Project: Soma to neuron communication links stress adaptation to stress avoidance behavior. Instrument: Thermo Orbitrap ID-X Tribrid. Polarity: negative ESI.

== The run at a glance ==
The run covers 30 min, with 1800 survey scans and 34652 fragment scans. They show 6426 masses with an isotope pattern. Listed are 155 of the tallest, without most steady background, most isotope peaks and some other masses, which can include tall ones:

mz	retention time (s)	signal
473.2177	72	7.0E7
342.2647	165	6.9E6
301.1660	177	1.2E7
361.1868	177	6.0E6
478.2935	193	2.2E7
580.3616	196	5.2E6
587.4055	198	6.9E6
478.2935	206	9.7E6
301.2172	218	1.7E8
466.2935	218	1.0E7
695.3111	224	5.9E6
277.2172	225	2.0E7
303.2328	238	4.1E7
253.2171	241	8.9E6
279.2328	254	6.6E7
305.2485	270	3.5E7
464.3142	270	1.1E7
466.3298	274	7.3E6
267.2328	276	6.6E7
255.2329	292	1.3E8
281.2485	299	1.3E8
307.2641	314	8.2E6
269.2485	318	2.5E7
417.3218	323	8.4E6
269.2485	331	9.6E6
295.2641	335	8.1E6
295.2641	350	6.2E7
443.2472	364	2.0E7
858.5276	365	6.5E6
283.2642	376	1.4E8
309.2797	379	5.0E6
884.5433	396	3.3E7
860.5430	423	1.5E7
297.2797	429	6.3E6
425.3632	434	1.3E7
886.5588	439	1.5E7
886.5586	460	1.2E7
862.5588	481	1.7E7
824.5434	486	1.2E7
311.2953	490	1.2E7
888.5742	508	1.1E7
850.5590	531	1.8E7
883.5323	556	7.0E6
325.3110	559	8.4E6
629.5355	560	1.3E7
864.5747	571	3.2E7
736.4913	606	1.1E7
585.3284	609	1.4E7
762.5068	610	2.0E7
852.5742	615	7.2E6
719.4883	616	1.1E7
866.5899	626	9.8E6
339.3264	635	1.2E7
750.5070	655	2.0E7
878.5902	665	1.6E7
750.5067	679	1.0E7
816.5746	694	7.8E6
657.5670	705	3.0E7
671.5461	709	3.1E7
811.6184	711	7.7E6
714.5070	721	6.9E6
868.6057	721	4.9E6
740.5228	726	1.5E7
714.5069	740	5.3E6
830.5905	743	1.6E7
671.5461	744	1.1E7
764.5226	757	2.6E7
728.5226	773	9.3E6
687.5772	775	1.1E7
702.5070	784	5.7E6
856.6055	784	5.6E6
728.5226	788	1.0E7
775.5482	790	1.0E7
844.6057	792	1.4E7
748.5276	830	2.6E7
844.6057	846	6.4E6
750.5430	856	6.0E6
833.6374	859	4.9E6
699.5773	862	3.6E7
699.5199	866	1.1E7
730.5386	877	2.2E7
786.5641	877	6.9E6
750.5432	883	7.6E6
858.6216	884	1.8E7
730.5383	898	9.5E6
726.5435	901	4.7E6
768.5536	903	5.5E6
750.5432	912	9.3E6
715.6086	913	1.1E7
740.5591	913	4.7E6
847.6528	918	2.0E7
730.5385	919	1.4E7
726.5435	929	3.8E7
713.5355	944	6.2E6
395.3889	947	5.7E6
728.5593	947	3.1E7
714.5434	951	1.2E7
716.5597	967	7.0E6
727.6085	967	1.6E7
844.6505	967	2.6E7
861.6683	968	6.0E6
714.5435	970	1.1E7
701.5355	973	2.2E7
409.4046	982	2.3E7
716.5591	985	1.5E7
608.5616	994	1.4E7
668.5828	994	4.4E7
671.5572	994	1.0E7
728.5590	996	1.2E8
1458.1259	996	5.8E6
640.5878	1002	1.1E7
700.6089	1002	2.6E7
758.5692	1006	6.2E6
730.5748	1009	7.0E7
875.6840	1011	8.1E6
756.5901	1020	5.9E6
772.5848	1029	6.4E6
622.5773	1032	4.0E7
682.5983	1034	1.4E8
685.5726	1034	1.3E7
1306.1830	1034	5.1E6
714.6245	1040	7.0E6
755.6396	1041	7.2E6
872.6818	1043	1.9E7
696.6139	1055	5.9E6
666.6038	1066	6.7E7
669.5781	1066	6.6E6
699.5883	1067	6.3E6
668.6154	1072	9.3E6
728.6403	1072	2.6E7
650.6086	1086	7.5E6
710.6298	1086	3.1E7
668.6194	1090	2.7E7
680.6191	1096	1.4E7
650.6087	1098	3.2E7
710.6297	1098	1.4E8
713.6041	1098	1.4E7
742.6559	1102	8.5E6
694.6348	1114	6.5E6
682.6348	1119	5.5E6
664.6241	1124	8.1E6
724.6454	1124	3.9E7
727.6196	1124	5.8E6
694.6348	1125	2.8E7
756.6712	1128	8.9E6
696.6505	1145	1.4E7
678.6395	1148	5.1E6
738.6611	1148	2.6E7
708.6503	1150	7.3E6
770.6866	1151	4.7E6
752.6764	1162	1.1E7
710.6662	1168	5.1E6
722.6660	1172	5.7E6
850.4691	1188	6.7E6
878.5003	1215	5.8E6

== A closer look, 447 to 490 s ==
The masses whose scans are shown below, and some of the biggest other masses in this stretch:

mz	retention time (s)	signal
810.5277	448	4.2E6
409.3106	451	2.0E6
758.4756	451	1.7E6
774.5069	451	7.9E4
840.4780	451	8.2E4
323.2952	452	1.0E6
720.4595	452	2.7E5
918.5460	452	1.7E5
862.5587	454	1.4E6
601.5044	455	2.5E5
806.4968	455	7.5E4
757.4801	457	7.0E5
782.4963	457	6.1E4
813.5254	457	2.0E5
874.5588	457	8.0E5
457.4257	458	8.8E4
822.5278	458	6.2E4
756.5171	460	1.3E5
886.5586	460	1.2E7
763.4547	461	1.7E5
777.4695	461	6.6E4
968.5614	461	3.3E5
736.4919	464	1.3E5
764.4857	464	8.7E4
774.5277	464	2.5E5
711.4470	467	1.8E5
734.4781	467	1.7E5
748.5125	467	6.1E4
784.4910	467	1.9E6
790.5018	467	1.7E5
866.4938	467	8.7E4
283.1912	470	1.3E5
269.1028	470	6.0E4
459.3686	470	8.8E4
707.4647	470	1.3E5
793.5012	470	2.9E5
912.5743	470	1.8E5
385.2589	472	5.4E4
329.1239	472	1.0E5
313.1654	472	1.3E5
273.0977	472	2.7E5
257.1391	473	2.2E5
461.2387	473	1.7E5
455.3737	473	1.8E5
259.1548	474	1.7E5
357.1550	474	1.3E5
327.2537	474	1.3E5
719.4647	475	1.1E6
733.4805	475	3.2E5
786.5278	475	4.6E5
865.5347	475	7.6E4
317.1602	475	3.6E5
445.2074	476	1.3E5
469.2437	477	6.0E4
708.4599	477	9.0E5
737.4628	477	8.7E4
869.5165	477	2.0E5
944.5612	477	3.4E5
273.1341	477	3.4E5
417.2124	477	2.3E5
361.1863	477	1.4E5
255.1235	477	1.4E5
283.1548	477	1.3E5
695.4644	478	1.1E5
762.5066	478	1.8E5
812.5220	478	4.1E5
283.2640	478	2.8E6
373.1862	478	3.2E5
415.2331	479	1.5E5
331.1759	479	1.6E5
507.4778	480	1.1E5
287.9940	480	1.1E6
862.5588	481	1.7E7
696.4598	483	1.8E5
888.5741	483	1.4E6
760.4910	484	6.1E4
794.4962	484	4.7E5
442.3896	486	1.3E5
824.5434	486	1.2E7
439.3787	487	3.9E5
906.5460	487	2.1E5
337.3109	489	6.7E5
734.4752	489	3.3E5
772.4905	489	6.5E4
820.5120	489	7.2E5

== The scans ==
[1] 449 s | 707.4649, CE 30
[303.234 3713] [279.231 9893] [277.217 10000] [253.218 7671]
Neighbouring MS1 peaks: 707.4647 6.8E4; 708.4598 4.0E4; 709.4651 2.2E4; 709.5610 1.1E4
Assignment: Peaks explained: 277.217 C18H29O2-, 253.218 C16H29O2-. Likely formula C40H69O8P ([M-H]-, ion C40H68O8P-). Confidence 0.99. Likely class: Glycerophospholipids.
Possible structures for C40H69O8P [M-H]- (probability):
  15% CCC=CCC=CCC=CCC=CCCCCCCC(=O)OC(COC(=O)CCCCCCCC=CCCCCCC)COP(=O)(O)OC
  6% CCC=CCC=CCC=CCCCCCCCC(=O)OCC(COP(=O)(O)OC)OC(=O)CCCCCCCC=CCC=CCCCCC (in silico)
  5% CCC=CCC=CCC=CCC=CCCCCC(=O)OC(COC(=O)CCCCCCCC=CCCCCCCC)COP(=O)(O)OCC
  74% other

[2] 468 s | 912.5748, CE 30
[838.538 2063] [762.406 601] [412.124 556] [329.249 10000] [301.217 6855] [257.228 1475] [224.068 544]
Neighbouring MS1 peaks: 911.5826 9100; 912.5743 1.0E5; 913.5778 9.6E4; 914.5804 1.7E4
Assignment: Fragment formulas: 329.249 C22H33O2-, 301.217 C20H29O2-. PC 20:5_22:5, C50H80NO8P, [M+CH3COO]-; phosphatidylcholine by its class-specific fragments.

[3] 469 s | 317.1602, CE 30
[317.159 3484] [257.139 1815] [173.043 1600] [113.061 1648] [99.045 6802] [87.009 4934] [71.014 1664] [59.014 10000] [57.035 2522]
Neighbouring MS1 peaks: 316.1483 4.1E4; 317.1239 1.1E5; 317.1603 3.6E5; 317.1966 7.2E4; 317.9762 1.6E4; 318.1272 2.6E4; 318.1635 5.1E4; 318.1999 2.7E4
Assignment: Composition C15H25O7-; not identified further. Confidence 0.92.

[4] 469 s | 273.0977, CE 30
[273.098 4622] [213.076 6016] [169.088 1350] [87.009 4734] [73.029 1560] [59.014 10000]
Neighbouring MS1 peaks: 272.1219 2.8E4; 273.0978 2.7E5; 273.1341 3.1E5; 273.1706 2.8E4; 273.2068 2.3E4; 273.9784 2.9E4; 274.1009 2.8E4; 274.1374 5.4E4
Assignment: Peaks explained: 213.076 C10H13O5-, 87.009 C3H3O3-, 73.029 C3H5O2-, 59.014 C2H3O2-. Composition C12H17O7-; not identified further. Confidence 0.98.

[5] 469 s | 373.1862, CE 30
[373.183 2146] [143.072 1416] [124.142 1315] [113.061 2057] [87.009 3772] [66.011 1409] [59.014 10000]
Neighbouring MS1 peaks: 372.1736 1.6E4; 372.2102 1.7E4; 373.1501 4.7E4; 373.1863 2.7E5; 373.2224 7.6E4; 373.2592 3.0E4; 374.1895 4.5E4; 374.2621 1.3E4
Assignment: Composition C18H29O8-; not identified further. Confidence 0.98.

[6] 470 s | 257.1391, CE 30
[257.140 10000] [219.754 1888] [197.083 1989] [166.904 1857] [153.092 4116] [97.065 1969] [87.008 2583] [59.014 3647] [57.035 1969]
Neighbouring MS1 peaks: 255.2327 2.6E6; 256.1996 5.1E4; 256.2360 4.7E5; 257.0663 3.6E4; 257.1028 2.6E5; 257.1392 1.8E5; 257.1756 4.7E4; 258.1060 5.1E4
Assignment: Composition C13H21O5-; not identified further. Confidence 1.00.

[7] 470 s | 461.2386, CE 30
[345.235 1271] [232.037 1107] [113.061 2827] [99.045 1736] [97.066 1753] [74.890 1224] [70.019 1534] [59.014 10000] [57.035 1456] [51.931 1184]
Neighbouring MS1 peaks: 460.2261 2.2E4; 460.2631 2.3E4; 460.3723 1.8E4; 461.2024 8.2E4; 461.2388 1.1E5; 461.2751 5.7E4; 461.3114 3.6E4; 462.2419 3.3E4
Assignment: Ion formula probably C22H37O10-. Confidence 0.81. The spectrum may be mixed.

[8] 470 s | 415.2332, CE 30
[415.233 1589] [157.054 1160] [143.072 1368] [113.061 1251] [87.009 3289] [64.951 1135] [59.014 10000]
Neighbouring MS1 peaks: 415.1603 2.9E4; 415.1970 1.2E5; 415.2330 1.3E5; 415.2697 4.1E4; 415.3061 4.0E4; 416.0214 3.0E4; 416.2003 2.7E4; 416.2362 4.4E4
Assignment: Peaks explained: 143.072 C7H11O3-, 87.009 C3H3O3-, 59.014 C2H3O2-. Composition C21H35O8-; not identified further. Confidence 0.98.

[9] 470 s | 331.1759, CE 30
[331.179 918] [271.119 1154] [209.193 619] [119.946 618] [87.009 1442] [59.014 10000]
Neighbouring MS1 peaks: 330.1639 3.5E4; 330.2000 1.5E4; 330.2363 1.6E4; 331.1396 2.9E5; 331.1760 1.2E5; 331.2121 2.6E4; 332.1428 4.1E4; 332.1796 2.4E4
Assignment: Composition C16H27O7-; not identified further. Confidence 0.98.

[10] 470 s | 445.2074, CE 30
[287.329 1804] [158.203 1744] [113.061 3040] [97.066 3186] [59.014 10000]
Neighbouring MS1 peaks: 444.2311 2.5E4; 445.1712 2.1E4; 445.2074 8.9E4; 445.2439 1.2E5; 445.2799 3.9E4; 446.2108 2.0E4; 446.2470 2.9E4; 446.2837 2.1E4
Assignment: Assigned ions: 97.066 C6H9O-, 59.014 C2H3O2-. Ion formula probably C21H33O10-. Confidence 0.75. The spectrum may be mixed.

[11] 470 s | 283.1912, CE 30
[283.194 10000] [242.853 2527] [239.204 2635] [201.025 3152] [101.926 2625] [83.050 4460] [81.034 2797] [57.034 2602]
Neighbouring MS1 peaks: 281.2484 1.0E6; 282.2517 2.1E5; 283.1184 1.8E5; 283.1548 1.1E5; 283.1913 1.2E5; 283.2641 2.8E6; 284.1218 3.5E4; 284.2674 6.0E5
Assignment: Peaks explained: 83.050 C5H7O-, 81.034 C5H5O-, 57.034 C3H5O-. Ion formula probably C16H27O4-. The spectrum may be mixed.

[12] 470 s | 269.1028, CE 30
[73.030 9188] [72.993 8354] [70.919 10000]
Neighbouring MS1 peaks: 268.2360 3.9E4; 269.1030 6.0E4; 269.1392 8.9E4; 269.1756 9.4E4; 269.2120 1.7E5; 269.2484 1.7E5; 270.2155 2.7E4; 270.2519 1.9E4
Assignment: Ion formula probably C13H17O6-. Confidence 0.72. The spectrum may be mixed.

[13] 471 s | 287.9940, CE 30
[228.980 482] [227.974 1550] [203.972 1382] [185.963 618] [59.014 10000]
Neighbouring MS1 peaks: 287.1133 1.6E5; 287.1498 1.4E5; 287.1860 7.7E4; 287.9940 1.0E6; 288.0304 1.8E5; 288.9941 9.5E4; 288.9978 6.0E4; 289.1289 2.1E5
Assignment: Precursor loses C2H4O2 to 227.974. Formula candidates: C6H11NO8PS- 0.21. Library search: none.

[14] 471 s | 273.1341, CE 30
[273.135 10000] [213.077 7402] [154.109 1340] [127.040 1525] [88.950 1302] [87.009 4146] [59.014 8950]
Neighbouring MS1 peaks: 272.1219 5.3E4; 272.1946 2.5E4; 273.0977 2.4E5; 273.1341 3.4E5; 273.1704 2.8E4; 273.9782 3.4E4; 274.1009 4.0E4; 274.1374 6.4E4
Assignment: Composition C13H21O6-; not identified further. Confidence 1.00.

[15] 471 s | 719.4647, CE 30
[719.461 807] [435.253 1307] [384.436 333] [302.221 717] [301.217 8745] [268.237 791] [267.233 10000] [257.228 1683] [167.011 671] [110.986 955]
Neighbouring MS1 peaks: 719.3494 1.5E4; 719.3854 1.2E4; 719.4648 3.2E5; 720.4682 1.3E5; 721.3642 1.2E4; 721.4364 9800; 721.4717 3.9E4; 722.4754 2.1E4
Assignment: Likely formula C41H69O8P ([M-H]-, ion C41H68O8P-). Confidence 1.00. Likely class: Glycerophospholipids.
Possible structures for C41H69O8P [M-H]- (probability):
  49% CCC=CCC=CCC=CCC=CCC=CCCCC(=O)OC(COC(=O)CCCCCCCC=CCCCCCCC)COP(=O)(O)OC
  3% CCC=CCC=CCC=CCC=CCCCCC(=O)OC(COC(=O)CCCCCCCC=CCC=CCCCCCC)COP(=O)(O)OC
  3% CCC=CCC=CCC=CCC=CCC=CCCCC(=O)OCC(COP(=O)(O)OC)OC(=O)CCCCCCCC=CCCCCCCC (in silico)
  45% other

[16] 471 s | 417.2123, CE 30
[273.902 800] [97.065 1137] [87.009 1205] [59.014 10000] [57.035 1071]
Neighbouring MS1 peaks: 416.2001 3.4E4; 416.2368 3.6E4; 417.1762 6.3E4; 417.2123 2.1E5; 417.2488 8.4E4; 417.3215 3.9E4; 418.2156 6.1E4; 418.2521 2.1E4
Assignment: Composition C20H33O9-; not identified further. Confidence 0.97.

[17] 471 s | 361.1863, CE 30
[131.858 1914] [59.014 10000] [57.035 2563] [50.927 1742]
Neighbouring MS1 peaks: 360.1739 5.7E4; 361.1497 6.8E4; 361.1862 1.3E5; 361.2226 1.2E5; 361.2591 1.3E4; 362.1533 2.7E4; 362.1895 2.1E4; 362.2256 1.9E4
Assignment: Fragments: 59.014 C2H3O2-, 57.035 C3H5O-. Composition C17H29O8-; not identified further. Confidence 0.99.

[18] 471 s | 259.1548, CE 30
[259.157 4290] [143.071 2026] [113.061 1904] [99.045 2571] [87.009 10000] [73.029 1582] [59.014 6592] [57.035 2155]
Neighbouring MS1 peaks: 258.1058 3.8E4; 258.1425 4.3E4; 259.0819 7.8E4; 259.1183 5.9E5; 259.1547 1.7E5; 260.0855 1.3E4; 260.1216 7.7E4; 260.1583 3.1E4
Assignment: Composition C13H23O5-; not identified further. Confidence 1.00.

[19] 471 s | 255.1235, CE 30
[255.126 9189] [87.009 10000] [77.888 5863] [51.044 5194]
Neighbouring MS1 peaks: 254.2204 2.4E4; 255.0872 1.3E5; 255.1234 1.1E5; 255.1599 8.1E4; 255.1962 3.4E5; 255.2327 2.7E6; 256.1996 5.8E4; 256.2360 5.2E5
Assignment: Ion formula probably C13H19O5-. A better scan would help confirm this. The spectrum may be mixed.

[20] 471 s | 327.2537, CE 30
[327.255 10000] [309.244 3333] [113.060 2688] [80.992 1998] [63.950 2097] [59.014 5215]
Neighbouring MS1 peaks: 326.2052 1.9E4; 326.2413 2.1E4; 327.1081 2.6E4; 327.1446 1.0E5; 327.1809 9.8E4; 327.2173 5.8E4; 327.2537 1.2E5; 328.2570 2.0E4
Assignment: Composition C19H35O4-; not identified further. Confidence 0.99.

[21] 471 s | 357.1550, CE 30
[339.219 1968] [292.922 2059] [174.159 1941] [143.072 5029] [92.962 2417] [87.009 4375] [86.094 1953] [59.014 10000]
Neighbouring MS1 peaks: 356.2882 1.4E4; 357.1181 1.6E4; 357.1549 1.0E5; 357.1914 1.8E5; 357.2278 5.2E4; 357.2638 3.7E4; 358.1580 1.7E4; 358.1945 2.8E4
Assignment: Composition C17H25O8-; not identified further. Confidence 0.96.

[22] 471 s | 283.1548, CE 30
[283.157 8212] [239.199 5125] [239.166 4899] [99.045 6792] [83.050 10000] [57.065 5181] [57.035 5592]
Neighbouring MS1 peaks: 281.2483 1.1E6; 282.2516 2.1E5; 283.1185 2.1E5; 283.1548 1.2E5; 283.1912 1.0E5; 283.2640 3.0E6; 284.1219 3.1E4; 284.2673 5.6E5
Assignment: Composition C15H23O5-; not identified further. Confidence 1.00.

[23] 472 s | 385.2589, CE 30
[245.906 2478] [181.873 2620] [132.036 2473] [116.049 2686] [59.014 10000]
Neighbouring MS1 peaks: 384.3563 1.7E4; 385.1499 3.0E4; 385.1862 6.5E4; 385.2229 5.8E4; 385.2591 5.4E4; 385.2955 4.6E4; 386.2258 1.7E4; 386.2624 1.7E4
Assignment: Ion formula probably C21H37O6-. Confidence 0.86. The spectrum may be mixed.

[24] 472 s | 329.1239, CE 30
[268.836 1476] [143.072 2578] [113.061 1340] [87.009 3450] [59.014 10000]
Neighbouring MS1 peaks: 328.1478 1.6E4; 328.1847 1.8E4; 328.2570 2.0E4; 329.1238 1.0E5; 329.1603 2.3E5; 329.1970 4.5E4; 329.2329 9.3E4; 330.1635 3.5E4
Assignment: Ion formula probably C15H21O8-. A better scan would help confirm this. Confidence 0.83. The spectrum may be mixed.

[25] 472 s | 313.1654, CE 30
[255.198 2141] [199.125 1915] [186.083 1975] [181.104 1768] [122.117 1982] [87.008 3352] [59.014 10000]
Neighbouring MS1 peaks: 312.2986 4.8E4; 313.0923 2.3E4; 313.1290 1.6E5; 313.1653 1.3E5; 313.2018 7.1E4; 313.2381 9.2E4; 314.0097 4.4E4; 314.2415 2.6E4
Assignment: Ion formula probably C16H25O6-. A better scan would help confirm this. Confidence 0.78. The spectrum may be mixed.

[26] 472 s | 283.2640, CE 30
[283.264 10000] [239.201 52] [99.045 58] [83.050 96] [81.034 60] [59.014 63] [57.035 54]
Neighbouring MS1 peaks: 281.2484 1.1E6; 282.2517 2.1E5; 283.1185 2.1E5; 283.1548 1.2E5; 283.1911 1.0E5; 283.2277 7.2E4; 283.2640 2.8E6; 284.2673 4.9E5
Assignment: Fragments: 99.045 C5H7O2-, 83.050 C5H7O-, 81.034 C5H5O-, 59.014 C2H3O2-. Composition C18H35O2-; not identified further. Confidence 1.00. Likely class: Fatty Acyls. May be an in-source fragment.

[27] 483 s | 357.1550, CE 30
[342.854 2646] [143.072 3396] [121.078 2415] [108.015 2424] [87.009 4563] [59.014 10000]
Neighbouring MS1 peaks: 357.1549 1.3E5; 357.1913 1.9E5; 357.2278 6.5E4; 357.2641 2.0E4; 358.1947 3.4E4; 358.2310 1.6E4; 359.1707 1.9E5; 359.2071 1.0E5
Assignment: Composition C17H25O8-; not identified further. Confidence 0.96.

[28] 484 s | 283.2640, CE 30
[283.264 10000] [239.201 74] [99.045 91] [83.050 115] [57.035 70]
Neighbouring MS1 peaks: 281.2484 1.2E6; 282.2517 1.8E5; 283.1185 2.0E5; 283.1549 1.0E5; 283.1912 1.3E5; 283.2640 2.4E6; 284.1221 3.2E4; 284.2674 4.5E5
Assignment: Composition C18H35O2-; not identified further. Confidence 1.00. Likely class: Fatty Acyls. May be an in-source fragment.

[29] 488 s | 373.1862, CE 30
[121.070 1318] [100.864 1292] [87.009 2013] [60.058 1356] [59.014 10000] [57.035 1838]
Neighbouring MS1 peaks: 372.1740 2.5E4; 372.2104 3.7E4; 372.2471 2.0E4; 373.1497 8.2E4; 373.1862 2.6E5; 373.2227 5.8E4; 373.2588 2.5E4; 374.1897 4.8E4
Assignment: Composition C18H29O8-; not identified further. Confidence 0.98.

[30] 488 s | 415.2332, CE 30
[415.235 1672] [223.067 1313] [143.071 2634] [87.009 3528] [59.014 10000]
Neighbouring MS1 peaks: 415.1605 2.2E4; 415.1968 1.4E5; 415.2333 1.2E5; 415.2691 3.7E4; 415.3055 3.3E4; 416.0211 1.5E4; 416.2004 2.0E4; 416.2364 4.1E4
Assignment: Composition C21H35O8-; not identified further. Confidence 0.98.

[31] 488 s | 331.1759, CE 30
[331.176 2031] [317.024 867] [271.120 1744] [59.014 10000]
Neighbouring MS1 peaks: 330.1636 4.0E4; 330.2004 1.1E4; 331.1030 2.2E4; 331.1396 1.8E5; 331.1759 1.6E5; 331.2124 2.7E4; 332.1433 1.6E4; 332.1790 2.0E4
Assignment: Composition C16H27O7-; not identified further. Confidence 0.90.

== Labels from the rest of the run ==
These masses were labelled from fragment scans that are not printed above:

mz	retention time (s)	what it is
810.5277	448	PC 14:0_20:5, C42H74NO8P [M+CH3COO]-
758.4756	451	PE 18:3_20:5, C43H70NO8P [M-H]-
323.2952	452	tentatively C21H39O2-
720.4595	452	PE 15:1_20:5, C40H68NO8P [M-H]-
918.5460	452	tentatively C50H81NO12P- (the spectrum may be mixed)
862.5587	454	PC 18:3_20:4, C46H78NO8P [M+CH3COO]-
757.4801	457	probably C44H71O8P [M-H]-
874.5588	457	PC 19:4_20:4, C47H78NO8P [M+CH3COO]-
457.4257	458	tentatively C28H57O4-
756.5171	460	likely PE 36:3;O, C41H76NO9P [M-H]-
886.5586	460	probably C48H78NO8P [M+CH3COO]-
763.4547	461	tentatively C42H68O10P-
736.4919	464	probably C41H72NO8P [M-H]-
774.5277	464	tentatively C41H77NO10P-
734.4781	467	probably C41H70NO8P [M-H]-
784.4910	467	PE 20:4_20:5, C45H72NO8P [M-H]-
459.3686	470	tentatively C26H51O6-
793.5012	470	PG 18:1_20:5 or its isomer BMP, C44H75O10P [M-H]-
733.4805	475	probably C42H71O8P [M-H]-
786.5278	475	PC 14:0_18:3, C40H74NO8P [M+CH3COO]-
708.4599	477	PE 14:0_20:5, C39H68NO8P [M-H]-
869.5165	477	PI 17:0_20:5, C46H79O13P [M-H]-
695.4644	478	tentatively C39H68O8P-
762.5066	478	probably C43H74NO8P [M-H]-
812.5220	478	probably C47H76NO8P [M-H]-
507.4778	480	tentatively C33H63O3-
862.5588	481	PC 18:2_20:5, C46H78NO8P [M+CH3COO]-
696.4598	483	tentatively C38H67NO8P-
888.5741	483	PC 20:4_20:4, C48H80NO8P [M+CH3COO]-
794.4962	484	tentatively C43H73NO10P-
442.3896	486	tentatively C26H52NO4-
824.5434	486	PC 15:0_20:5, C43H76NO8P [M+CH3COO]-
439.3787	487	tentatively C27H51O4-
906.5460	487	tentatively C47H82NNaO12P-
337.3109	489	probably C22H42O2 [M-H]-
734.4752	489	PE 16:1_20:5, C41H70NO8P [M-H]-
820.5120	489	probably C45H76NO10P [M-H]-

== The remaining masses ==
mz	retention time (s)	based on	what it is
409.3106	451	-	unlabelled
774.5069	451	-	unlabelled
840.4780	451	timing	probably [M-H+CH3COONa]- of the molecule that gives 758.4756 (PE 18:3_20:5)
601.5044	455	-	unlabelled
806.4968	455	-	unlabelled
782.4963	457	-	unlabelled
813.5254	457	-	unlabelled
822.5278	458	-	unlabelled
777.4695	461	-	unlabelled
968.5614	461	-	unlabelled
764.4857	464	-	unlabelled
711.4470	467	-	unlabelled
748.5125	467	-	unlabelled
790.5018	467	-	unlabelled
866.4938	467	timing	probably [M-H+CH3COONa]- of the molecule that gives 784.4910 (PE 20:4_20:5)
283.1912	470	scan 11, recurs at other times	tentatively C16H27O4- (the spectrum may be mixed) (perhaps background, or a peak's tail)
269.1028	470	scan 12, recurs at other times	tentatively C13H17O6- (the spectrum may be mixed) (perhaps background, or a peak's tail)
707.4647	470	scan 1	probably C40H69O8P [M-H]-
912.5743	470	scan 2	PC 20:5_22:5, C50H80NO8P [M+CH3COO]-
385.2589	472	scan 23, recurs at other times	tentatively C21H37O6- (the spectrum may be mixed) (perhaps background, or a peak's tail)
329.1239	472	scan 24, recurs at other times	tentatively C15H21O8- (the spectrum may be mixed) (perhaps background, or a peak's tail)
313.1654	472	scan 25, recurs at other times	tentatively C16H25O6- (the spectrum may be mixed) (perhaps background, or a peak's tail)
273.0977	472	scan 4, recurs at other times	C12H17O7- (perhaps background, or a peak's tail)
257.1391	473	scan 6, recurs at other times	C13H21O5- (perhaps background, or a peak's tail)
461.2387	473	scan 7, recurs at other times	tentatively C22H37O10- (the spectrum may be mixed) (perhaps background, or a peak's tail)
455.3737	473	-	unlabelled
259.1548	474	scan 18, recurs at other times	C13H23O5- (perhaps background, or a peak's tail)
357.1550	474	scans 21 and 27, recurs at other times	C17H25O8- (perhaps background, or a peak's tail)
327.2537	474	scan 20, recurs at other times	C19H35O4- (perhaps background, or a peak's tail)
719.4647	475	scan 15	probably C41H69O8P [M-H]-
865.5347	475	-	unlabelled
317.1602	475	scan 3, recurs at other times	C15H25O7- (perhaps background, or a peak's tail)
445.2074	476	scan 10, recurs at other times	tentatively C21H33O10- (the spectrum may be mixed) (perhaps background, or a peak's tail)
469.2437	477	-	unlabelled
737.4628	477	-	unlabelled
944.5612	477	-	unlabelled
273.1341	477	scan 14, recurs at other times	C13H21O6- (perhaps background, or a peak's tail)
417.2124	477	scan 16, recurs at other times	C20H33O9- (perhaps background, or a peak's tail)
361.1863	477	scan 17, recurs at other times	C17H29O8- (perhaps background, or a peak's tail)
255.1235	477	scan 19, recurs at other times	tentatively C13H19O5- (the spectrum may be mixed) (perhaps background, or a peak's tail)
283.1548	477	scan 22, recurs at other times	C15H23O5- (perhaps background, or a peak's tail)
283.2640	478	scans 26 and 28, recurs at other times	C18H35O2- (perhaps background, or a peak's tail)
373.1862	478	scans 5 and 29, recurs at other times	C18H29O8- (perhaps background, or a peak's tail)
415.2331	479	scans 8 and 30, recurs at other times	C21H35O8- (perhaps background, or a peak's tail)
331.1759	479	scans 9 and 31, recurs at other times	C16H27O7- (perhaps background, or a peak's tail)
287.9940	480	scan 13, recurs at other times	unlabelled (perhaps background, or a peak's tail)
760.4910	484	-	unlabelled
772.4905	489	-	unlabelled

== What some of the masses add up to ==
- At 451 s, 2 masses probably come from one molecule, PE 18:3_20:5 (C43H70NO8P): 758.4756 [M-H]- and 840.4780 [M-H+CH3COONa]-.
- At 467 s, 2 masses probably come from one molecule, PE 20:4_20:5 (C45H72NO8P): 784.4910 [M-H]- and 866.4938 [M-H+CH3COONa]-.